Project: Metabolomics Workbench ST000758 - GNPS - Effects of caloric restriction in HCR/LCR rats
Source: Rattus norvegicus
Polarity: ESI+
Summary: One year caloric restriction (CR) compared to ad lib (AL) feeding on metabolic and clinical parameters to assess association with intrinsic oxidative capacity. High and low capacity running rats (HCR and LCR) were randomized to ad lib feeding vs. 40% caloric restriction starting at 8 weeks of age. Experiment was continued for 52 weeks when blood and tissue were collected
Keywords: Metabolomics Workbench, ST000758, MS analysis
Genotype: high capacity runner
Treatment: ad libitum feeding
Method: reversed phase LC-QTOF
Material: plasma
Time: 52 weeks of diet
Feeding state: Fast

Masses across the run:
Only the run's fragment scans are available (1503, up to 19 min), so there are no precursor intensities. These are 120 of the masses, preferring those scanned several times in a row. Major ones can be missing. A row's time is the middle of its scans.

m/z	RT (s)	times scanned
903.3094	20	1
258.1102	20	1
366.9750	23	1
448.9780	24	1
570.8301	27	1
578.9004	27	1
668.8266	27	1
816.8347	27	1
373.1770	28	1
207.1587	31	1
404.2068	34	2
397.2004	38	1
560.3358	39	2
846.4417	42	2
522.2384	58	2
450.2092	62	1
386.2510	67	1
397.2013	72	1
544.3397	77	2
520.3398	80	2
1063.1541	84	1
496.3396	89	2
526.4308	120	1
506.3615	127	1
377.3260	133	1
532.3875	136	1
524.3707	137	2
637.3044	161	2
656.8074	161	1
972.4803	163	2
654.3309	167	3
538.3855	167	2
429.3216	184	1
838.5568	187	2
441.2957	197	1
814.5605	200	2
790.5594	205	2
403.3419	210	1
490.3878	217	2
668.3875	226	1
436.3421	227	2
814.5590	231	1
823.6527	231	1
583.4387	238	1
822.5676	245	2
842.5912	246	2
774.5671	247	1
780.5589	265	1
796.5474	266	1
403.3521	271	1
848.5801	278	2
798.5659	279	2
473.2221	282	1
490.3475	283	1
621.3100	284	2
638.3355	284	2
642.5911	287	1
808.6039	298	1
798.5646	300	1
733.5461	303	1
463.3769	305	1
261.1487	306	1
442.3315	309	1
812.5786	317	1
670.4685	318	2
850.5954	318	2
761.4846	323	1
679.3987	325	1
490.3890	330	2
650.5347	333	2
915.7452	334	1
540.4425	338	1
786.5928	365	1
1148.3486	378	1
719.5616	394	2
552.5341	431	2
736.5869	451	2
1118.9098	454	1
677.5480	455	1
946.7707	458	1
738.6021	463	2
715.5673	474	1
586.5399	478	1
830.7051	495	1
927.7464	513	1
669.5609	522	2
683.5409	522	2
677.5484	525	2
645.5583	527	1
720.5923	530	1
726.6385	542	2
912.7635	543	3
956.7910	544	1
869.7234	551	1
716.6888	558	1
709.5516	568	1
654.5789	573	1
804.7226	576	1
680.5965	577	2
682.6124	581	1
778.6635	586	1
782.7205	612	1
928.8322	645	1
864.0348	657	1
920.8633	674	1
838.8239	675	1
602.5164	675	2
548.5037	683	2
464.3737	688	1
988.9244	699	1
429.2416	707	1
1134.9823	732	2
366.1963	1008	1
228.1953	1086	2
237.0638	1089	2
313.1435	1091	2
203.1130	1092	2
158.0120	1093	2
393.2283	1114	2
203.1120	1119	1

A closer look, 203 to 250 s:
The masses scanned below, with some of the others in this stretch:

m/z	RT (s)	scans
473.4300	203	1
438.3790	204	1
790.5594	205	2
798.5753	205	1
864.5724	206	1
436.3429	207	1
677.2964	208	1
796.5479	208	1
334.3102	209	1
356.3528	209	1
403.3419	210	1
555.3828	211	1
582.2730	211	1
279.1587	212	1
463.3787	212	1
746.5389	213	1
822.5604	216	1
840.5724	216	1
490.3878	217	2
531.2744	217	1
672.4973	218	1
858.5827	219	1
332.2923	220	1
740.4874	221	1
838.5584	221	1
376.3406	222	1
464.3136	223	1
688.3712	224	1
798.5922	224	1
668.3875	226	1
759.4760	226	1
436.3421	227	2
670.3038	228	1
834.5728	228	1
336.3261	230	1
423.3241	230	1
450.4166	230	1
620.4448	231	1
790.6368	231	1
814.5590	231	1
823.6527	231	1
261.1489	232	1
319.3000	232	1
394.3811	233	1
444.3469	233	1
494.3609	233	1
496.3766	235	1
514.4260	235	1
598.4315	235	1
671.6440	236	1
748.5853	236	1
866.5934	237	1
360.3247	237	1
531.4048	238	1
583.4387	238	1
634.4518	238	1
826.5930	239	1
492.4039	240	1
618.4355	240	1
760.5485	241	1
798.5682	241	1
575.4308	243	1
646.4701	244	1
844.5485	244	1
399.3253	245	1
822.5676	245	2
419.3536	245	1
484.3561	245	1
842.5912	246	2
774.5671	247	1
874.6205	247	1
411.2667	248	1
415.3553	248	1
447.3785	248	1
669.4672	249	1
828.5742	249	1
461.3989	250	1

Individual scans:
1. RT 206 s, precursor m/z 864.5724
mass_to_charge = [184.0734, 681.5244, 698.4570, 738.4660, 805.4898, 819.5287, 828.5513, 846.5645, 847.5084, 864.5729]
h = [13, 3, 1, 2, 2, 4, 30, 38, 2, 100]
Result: Losses from the precursor: H2O to 846.5645, 2 H2O to 828.5513.

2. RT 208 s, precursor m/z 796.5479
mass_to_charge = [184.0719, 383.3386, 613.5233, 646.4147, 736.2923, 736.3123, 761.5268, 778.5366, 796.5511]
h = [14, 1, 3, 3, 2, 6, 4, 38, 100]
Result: Losses from the precursor: H2O to 778.5366. Ion C44H79NO9P+, likely [M+H]+ of C44H78NO9P; structure open. This scan alone may not settle the call. Estimated probability 0.70.

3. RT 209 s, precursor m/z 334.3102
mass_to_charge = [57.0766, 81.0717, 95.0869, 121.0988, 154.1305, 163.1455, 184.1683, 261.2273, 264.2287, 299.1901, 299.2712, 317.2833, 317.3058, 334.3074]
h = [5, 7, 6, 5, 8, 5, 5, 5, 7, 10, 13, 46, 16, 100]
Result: Losses from the precursor: NH3 to 317.2833.

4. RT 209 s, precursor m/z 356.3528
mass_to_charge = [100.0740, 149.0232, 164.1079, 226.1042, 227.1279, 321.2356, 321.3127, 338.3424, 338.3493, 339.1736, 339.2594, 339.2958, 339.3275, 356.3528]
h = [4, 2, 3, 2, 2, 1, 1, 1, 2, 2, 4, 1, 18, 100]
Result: The ion is C22H46NO2+. Estimated probability 0.96.

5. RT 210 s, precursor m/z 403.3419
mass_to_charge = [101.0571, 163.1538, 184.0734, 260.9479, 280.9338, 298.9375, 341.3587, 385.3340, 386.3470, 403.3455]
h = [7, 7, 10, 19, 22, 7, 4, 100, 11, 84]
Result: Losses from the precursor: H2O to 385.3340. Ion C23H47O5+, likely [M+H]+ of C23H46O5; structure open. This scan alone may not settle the call. Estimated probability 0.89.
Ranked candidates for C23H46O5 [M+H]+: 17% [3-hydroxy-2,2-bis(hydroxymethyl)propyl] octadecanoate, CCCCCCCCCCCCCCCCCC(=O)OCC(CO)(CO)CO; 4% [2-hydroxy-3-(2-hydroxyethoxy)propyl] octadecanoate, CCCCCCCCCCCCCCCCCC(=O)OCC(O)COCCO; 4% CC(C)CCCCCCCCCCCCCCC(=O)OCC(CO)(CO)CO; 75% other

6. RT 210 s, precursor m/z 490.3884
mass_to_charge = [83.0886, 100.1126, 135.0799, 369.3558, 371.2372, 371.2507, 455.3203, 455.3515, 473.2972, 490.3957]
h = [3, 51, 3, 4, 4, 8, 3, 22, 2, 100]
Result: Losses from the precursor: H2O + NH3 to 455.3515. Low-mass fragments fit 100.1126 C6H14N+. Tentative formulas, best first: C30H52NO4+ 0.68. The first would be C30H51NO4 as [M+H]+.

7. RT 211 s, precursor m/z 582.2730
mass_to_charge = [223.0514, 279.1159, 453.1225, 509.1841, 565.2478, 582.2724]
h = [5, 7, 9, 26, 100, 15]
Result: Losses from the precursor: NH3 to 565.2478. Assigned product ions: 565.2478 C29H43O7P2+, 509.1841 C25H35O7P2+, 453.1225 C21H27O7P2+. Tentative composition C29H46NO7P2+. Estimated probability 0.59.

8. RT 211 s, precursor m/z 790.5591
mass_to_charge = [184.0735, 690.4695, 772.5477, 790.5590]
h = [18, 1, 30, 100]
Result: Losses from the precursor: H2O to 772.5477. Tentative composition C42H81NO10P+. Estimated probability 0.90. Class: Glycerophospholipids.

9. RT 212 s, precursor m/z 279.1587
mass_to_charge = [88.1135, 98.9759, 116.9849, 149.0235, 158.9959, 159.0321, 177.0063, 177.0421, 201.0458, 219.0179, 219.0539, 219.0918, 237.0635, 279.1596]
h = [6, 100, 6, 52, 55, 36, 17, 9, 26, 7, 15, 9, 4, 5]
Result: Reads as calcium adduct ion (CaC10H27N2O4+). Estimated probability 0.73.

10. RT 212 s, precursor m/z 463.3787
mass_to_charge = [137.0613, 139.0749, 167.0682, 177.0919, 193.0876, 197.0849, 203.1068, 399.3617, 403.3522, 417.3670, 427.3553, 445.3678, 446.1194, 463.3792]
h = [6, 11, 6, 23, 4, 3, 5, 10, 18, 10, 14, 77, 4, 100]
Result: Losses from the precursor: H2O to 445.3678. Ion C29H51O4+, likely [M+H]+ of C29H50O4; structure open. Estimated probability 0.85.
Ranked candidates for C29H50O4 [M+H]+: 12% CC1=C(C)C(=O)C2(CCC(C)(O)CCCC(C)CCCC(C)CCCC(C)C)OC2(C)C1=O; 11% Alpha-Tocospiro A, CC(=O)C1(O)C(C)=C(C)C(=O)C12CCC(C)(CCCC(C)CCCC(C)CCCC(C)C)O2; 11% CC1=C(CCC(C)(O)CCCC(C)CCCC(C)CCCC(C)C)C(=O)C2(C)OC2(C)C1=O; 5% CC(=O)C12OC(C)(CCCC(C)CCCC(C)CCCC(C)C)CCC1(O)C(=O)C(C)=C2C; 3% CC1=C2CCC(C)(CCCC(C)CCCC(C)CCCC(C)C)OC23OC3(C)C(C)(O)C1=O; 58% other

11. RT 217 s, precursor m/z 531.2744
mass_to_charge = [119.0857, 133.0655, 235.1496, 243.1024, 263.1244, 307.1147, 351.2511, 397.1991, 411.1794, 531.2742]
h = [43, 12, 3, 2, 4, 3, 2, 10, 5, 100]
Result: Tentative composition C33H39O6+. Another ion of the same compound would help confirm this. Estimated probability 0.76.

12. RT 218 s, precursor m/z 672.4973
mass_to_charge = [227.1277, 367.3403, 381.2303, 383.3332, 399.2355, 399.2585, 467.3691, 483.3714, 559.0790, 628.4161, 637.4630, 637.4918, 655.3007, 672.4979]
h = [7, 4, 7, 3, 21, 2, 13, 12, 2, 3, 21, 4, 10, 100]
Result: Losses from the precursor: H2O + NH3 to 637.4630.

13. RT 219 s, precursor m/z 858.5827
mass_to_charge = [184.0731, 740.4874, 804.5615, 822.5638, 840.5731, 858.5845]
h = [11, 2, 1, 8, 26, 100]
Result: Losses from the precursor: H2O to 840.5731, 2 H2O to 822.5638.

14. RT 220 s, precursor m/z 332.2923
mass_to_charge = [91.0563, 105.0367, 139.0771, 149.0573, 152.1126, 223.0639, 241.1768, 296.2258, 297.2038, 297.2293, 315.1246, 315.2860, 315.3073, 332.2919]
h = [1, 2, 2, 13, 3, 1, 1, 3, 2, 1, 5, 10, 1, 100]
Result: Tentative composition C20H39NNaO+. Another ion of the same compound would help confirm this.

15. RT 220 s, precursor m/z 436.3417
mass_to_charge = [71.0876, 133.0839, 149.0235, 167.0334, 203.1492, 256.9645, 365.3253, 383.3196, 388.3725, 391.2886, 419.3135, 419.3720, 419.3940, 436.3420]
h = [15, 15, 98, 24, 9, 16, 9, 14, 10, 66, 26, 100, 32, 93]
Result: The ion is C26H46NO4+. This scan alone may not settle the call.

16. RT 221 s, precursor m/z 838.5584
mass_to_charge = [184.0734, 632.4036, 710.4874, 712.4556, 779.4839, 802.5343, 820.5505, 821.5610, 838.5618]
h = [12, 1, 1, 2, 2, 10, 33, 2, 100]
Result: Losses from the precursor: H2O to 820.5505. Fragment formulas: 820.5505 C46H79NO9P+, 779.4839 C43H72O10P+, 712.4556 C38H67NO9P+, 184.0734 C5H15NO4P+. A weak lead: PC 38:6;O2, C46H80NO10P, [M+H]+. Estimated probability 0.50.

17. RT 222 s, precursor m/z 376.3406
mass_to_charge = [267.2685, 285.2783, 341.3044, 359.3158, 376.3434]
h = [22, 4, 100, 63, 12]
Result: Ion C21H46NO4+, likely [M+NH4]+ of C21H42O4; structure open. Estimated probability 1.00. Class: Glycerolipids.

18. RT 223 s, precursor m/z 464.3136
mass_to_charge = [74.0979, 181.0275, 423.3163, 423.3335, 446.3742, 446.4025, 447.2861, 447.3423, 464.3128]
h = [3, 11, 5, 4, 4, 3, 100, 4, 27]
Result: Tentative composition C23H47NO6P+. This spectrum alone may not be enough to confirm it. Estimated probability 0.62.

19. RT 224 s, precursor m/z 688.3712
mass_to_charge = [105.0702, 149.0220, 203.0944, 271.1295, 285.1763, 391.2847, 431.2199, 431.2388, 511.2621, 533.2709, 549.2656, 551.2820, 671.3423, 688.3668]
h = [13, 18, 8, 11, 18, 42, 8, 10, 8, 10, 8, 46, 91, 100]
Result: Low-mass fragments fit 105.0702 C8H9+.

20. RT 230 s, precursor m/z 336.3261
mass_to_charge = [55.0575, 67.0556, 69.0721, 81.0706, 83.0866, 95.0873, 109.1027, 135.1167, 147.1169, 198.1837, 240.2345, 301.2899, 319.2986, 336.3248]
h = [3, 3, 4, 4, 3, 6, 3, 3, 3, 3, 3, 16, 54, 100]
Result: The ion is C22H42NO+. Estimated probability 0.99.

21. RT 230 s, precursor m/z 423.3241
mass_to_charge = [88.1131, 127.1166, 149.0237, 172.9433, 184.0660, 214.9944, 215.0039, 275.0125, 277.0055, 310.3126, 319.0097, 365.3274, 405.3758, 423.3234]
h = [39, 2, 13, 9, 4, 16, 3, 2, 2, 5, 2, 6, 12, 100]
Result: Tentative composition C27H44NaO2+. Another ion of the same compound would help confirm this.

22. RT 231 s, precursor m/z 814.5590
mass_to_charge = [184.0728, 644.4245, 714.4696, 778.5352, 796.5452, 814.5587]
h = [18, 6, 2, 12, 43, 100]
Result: Assigned product ions: 796.5452 C44H79NO9P+, 778.5352 C44H77NO8P+, 184.0728 C5H15NO4P+. Tentative composition C44H81NO10P+. Estimated probability 0.83. Class: Glycerophospholipids.

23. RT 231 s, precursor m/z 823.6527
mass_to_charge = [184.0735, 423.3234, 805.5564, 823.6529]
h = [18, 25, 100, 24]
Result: Tentative composition C54H88NaO4+.

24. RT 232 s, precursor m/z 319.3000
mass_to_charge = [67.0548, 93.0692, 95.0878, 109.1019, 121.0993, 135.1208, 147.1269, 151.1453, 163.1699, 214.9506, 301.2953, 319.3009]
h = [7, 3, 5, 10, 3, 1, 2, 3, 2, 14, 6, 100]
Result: Tentative composition C22H39O+.

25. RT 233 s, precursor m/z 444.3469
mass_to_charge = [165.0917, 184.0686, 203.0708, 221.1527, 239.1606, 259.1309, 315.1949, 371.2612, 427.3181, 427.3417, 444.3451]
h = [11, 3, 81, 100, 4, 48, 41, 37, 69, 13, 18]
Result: Ion C28H46NO3+, likely [M+NH4]+ of C28H42O3; structure open. Estimated probability 0.91.
Ranked candidates for C28H42O3 [M+NH4]+: 25% CC(C)(C)c1cc(Oc2cc(C(C)(C)C)cc(C(C)(C)C)c2O)c(O)c(C(C)(C)C)c1; 21% CC(C)(C)c1cc(Oc2cc(C(C)(C)C)c(O)c(C(C)(C)C)c2)cc(C(C)(C)C)c1O; 6% CC(C)(C)c1cc(Oc2cc(C(C)(C)C)c(O)cc2C(C)(C)C)c(C(C)(C)C)cc1O; 5% CC(C)(C)c1cc(O)cc(C(C)(C)C)c1Oc1c(C(C)(C)C)cc(O)cc1C(C)(C)C; 3% CC(C)(C)c1c(O)ccc(Oc2ccc(O)c(C(C)(C)C)c2C(C)(C)C)c1C(C)(C)C; 40% other

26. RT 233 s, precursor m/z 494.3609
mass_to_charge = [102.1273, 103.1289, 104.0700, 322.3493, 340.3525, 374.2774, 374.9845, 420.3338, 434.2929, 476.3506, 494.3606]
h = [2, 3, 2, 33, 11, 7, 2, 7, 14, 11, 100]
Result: Losses from the precursor: H2O to 476.3506. Assigned product ions: 476.3506 C25H51NO5P+, 322.3493 C22H44N+, 104.0700 C4H10NO2+, 102.1273 C6H16N+. Likely the lipid LPE O-20:1 (C25H52NO6P, [M+H]+). Estimated probability 0.84.

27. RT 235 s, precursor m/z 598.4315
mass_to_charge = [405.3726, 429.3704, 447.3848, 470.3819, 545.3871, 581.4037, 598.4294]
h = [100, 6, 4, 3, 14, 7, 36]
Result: Fragment formulas: 581.4037 C33H57O8+, 545.3871 C33H53O6+, 447.3848 C29H51O3+, 405.3726 C27H49O2+. Ion C33H60NO8+, likely [M+NH4]+ of C33H56O8; structure open. Estimated probability 0.95.
Ranked candidates for C33H56O8 [M+NH4]+: 21% CCCCCCCCCCCCCCCCCCCCCc1cc(O)cc(OC2OC(C(=O)O)C(O)C(O)C2O)c1 (in silico); 79% other

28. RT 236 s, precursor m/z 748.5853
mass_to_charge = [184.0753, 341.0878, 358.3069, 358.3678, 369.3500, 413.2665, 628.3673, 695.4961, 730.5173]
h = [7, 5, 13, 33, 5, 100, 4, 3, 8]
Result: Tentative formulas, best first: C41H83NO8P+ 0.80. The first would be C41H82NO8P as [M+H]+.

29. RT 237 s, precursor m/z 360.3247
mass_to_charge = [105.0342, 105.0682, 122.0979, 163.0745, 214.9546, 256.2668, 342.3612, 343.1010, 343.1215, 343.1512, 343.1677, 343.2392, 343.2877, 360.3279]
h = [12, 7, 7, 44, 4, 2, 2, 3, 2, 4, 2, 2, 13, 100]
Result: The ion is C24H42NO+. This scan alone may not settle the call.

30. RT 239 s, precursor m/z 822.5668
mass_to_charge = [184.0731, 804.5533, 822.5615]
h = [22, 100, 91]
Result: Ion C46H81NO9P+, likely [M+H]+ of C46H80NO9P; structure open. Estimated probability 0.95. Class: Glycerophospholipids.

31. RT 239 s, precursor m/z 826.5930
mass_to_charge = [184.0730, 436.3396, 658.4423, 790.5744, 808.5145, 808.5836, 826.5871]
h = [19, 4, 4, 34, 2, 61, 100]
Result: Losses from the precursor: H2O to 808.5836, 2 H2O to 790.5744.

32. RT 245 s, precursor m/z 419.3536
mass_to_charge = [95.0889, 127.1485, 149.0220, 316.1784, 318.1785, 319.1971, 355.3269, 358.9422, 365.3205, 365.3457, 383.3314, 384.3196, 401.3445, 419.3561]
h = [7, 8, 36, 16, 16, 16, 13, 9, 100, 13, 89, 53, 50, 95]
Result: Losses from the precursor: H2O to 401.3445. Ion C27H47O3+, likely [M+H]+ of C27H46O3; structure open. This scan alone may not settle the call. Estimated probability 0.71.
Ranked candidates for C27H46O3 [M+H]+: 13% CC(C)=CCCC(C)C1CCC2C3C(O)CC4CC(O)CCC4(C)C3CC(O)C12C; 5% 7alpha,12alpha-dihydroxy-5beta-cholestan-3-one, CC(C)CCCC(C)C1CCC2C3C(O)CC4CC(=O)CCC4(C)C3CC(O)C12C; 3% CC(C)CCCC(C)C1CCC2C3C(O)C4OC45CC(O)CCC5(C)C3CCC12C; 79% other

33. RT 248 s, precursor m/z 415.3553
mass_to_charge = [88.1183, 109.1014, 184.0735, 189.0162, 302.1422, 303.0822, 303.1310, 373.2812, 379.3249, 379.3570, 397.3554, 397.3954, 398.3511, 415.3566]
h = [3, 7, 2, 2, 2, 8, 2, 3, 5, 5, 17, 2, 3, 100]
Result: Low-mass fragments fit 109.1014 C8H13+.

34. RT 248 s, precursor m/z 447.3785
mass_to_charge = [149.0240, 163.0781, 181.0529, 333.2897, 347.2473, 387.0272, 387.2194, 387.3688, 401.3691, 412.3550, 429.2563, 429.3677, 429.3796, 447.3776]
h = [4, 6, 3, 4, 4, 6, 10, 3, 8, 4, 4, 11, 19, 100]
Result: Losses from the precursor: H2O to 429.3677.

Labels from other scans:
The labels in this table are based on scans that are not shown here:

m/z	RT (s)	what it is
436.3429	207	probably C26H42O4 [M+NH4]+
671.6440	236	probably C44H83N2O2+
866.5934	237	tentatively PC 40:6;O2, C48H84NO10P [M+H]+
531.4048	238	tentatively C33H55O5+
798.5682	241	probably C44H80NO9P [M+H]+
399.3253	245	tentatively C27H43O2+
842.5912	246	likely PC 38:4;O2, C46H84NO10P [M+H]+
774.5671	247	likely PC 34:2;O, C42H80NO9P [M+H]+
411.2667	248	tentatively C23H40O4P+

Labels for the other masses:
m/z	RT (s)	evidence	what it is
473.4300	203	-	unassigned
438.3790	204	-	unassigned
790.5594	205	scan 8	tentatively C42H81NO10P+
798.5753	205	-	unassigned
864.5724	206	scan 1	unassigned
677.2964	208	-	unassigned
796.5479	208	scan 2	probably C44H78NO9P [M+H]+
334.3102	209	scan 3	unassigned
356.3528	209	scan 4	C22H46NO2+
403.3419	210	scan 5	probably C23H46O5 [M+H]+
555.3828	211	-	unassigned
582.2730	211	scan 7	tentatively C29H46NO7P2+
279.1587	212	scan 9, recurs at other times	probably a calcium adduct ion (perhaps background, or a peak's tail)
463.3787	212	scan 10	probably C29H50O4 [M+H]+
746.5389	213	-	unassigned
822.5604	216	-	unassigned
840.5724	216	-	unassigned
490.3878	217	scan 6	unassigned
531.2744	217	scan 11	tentatively C33H39O6+
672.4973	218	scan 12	unassigned
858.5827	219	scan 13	unassigned
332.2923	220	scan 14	tentatively C20H39NNaO+
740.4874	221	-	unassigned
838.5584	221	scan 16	tentatively PC 38:6;O2, C46H80NO10P [M+H]+
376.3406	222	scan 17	probably C21H42O4 [M+NH4]+
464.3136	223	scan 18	tentatively C23H47NO6P+
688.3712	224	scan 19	unassigned
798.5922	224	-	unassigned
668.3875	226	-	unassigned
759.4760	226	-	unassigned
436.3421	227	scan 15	probably C26H46NO4+
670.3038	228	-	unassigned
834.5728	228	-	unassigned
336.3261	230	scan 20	C22H42NO+
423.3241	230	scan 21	tentatively C27H44NaO2+
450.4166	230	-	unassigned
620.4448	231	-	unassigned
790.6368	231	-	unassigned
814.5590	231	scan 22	tentatively C44H81NO10P+
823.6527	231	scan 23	tentatively C54H88NaO4+
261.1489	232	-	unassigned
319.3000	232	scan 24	tentatively C22H39O+
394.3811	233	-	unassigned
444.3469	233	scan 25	probably C28H42O3 [M+NH4]+
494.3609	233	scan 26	likely LPE O-20:1, C25H52NO6P [M+H]+
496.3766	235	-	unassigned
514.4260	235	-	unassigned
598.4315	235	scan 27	probably C33H56O8 [M+NH4]+
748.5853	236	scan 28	unassigned
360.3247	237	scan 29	probably C24H42NO+
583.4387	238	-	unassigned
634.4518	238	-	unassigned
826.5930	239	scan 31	unassigned
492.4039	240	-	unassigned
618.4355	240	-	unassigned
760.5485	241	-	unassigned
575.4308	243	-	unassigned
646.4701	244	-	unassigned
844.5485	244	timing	probably [M+Na]+ of the molecule that gives 822.5676 (C46H80NO9P)
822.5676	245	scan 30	probably C46H80NO9P [M+H]+
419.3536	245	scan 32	probably C27H46O3 [M+H]+
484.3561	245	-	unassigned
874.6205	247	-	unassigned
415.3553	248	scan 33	unassigned
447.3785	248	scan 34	unassigned
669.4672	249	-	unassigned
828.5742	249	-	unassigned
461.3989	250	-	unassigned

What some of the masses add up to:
- At 245 s, 2 masses probably come from one molecule, C46H80NO9P: 822.5676 [M+H]+ and 844.5485 [M+Na]+.